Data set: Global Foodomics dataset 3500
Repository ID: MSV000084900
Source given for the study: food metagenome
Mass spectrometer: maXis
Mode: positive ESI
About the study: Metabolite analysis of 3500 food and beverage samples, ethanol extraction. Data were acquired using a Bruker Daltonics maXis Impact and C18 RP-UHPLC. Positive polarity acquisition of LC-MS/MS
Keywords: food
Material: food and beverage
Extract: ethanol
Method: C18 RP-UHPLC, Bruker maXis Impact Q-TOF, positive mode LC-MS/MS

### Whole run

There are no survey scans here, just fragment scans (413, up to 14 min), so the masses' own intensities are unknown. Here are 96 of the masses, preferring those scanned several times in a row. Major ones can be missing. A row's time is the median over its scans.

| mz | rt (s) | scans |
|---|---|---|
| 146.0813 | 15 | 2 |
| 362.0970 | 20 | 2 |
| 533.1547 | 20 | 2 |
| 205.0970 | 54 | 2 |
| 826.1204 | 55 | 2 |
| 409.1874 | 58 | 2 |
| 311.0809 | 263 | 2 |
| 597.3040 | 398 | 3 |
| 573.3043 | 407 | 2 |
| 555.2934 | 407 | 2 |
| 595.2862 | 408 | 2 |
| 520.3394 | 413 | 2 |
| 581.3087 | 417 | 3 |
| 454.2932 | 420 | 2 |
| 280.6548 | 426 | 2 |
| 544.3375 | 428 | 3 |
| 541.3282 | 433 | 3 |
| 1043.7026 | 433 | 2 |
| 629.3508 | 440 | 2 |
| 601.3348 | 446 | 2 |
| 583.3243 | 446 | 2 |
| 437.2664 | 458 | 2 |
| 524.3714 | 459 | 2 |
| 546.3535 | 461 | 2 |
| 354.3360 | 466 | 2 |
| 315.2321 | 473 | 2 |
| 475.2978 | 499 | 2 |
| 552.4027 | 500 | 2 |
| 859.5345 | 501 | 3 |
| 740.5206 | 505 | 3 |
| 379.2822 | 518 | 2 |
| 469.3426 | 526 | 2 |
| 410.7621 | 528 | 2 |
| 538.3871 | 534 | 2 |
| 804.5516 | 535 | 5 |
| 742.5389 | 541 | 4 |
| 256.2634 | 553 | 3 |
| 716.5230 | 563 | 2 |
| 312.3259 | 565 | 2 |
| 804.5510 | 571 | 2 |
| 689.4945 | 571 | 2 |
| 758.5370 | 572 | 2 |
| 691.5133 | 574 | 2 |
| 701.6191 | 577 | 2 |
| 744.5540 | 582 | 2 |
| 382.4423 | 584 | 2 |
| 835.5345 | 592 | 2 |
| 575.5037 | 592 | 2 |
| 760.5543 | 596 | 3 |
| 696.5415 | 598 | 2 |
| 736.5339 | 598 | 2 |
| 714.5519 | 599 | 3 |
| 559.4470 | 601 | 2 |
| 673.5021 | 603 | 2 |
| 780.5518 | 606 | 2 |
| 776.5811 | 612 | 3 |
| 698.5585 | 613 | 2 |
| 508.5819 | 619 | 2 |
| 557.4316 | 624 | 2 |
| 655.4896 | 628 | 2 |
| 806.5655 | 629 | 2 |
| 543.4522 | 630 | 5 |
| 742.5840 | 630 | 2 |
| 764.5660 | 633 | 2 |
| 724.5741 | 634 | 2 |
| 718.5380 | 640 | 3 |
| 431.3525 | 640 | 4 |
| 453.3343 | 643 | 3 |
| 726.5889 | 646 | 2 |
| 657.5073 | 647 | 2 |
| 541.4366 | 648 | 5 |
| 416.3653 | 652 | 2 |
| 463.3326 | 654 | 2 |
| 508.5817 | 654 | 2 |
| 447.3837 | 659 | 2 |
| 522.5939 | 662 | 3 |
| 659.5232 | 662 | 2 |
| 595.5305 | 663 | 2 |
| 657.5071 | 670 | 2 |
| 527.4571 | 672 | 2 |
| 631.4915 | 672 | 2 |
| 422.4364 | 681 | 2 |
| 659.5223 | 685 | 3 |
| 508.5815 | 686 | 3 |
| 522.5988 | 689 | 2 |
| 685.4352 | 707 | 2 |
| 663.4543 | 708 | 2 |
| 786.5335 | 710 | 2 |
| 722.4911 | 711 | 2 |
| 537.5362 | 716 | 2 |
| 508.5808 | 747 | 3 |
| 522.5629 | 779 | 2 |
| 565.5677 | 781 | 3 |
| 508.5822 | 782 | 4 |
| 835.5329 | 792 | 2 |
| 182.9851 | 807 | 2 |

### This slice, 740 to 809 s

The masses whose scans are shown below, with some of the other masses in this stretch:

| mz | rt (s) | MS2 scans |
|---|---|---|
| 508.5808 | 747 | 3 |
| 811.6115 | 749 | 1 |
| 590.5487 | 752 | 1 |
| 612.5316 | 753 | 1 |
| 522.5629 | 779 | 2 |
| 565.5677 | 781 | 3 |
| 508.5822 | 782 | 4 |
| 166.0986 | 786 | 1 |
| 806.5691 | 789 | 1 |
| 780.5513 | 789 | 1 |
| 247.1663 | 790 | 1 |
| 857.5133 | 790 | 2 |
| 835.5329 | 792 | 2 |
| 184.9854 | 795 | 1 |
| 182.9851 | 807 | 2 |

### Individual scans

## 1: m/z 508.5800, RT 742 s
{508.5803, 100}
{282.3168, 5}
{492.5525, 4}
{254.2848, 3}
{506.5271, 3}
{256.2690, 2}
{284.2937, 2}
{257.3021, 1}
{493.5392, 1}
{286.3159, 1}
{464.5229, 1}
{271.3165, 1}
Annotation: Tentative composition C35H74N+. This scan alone may not settle the call.

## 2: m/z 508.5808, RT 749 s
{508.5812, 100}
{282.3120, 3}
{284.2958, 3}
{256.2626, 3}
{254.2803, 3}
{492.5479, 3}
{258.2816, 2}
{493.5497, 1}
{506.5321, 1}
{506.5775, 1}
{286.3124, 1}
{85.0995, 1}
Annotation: Tentative composition C35H74N+. This scan alone may not settle the call.

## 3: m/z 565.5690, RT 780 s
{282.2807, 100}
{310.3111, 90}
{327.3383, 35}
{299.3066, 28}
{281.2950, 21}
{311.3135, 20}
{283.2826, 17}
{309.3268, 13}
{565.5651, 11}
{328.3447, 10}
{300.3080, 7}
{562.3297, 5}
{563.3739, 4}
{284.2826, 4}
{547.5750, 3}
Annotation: Composition C36H73N2O2+; not identified further. Likely class: Fatty Acyls.
Peak formulas, by exact mass:
- 281.2950 = C18H37N2+
- 299.3066 = C18H39N2O+
- 309.3268 = C20H41N2+
- 310.3111 = C20H40NO+
- 327.3383 = C20H43N2O+
- 565.5651 = C36H73N2O2+ (precursor)

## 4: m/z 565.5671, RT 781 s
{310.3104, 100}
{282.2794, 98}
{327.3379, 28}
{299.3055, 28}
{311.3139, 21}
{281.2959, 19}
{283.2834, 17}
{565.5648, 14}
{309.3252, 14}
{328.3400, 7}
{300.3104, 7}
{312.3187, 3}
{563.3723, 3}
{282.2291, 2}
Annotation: [M+H]+ of C36H72N2O2; a weak lead is N-[2-(hexadecanoylamino)ethyl]octadecanamide, CCCCCCCCCCCCCCCCCC(=O)NCCNC(=O)CCCCCCCCCCCCCCC or something close to it. Likely class: Fatty Acyls.
Peak formulas, by exact mass:
- 281.2959 = C18H37N2+
- 282.2794 = C18H36NO+
- 299.3055 = C18H39N2O+
- 310.3104 = C20H40NO+
- 327.3379 = C20H43N2O+
- 565.5648 = C36H73N2O2+ (precursor)

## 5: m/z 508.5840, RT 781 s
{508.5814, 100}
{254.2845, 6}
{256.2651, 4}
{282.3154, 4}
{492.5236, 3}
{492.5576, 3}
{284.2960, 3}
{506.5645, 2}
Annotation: Tentative composition C35H74N+. This scan alone may not settle the call.

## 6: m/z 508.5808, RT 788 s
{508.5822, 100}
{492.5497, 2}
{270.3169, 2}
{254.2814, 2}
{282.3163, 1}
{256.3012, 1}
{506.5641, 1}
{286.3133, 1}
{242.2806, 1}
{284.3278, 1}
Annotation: Composition C35H74N+; not identified further. This scan alone may not settle the call.
Peak formulas, by exact mass:
- 256.3012 = C17H38N+
- 270.3169 = C18H40N+
- 282.3163 = C19H40N+
- 492.5497 = C34H70N+ (CH4 lost)
- 508.5822 = C35H74N+ (precursor)
Possible structures for C35H73N [M+H]+ (probability):
- N-heptadecyl-N-methylheptadecan-1-amine, CCCCCCCCCCCCCCCCCN(C)CCCCCCCCCCCCCCCCC 13%
- N-heptadecan-2-yloctadecan-1-amine, CCCCCCCCCCCCCCCCCCNC(C)CCCCCCCCCCCCCCC 10%
- something else 77%

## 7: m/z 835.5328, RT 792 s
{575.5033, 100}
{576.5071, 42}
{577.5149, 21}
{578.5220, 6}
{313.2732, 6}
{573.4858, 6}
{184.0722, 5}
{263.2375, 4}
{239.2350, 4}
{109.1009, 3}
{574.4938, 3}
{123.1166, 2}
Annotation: Tentatively the lipid PI 34:2 (C43H79O13P, [M+H]+).
Peak formulas, by exact mass:
- 263.2375 = C18H31O+
- 313.2732 = C19H37O3+
- 575.5033 = C37H67O4+

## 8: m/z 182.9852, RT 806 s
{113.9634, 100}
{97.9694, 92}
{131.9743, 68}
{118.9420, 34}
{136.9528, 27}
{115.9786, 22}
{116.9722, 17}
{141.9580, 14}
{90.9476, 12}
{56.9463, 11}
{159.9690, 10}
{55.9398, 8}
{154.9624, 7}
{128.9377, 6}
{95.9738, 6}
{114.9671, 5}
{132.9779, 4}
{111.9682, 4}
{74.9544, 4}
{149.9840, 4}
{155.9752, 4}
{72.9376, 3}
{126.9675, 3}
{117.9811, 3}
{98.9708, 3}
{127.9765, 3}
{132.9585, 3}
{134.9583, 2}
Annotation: Reads as inorganic or metal-containing ion.

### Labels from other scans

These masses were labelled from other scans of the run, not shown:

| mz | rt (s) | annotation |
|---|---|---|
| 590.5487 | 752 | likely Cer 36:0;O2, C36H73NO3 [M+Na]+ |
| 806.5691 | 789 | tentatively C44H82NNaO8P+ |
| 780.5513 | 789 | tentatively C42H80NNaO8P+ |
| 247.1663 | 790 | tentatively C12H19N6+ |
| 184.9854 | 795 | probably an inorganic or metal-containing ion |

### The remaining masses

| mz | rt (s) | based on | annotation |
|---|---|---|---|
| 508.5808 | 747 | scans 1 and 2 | tentatively C35H74N+ |
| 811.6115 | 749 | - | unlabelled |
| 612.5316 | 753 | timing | probably [M+2Na-H]+ of the molecule that gives 590.5487 (likely Cer 36:0;O2) |
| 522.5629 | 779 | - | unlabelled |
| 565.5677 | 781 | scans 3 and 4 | tentatively N-[2-(hexadecanoylamino)ethyl]octadecanamide or an isomer, C36H72N2O2 [M+H]+, usually a lab contaminant |
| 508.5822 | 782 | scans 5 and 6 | tentatively C35H74N+ |
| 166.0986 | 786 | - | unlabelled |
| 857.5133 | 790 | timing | probably [M+Na]+ of the molecule that gives 835.5329 (tentatively PI 34:2) |
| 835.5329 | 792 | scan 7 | tentatively PI 34:2, C43H79O13P [M+H]+ |
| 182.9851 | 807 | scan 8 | probably an inorganic or metal-containing ion |

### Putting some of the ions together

- At 752 s, 2 masses probably come from one molecule, likely Cer 36:0;O2 (C36H73NO3): 590.5487 [M+Na]+ and 612.5316 [M+2Na-H]+.
- At 792 s, 2 masses probably come from one molecule, tentatively PI 34:2 (C43H79O13P): 835.5329 [M+H]+ and 857.5133 [M+Na]+.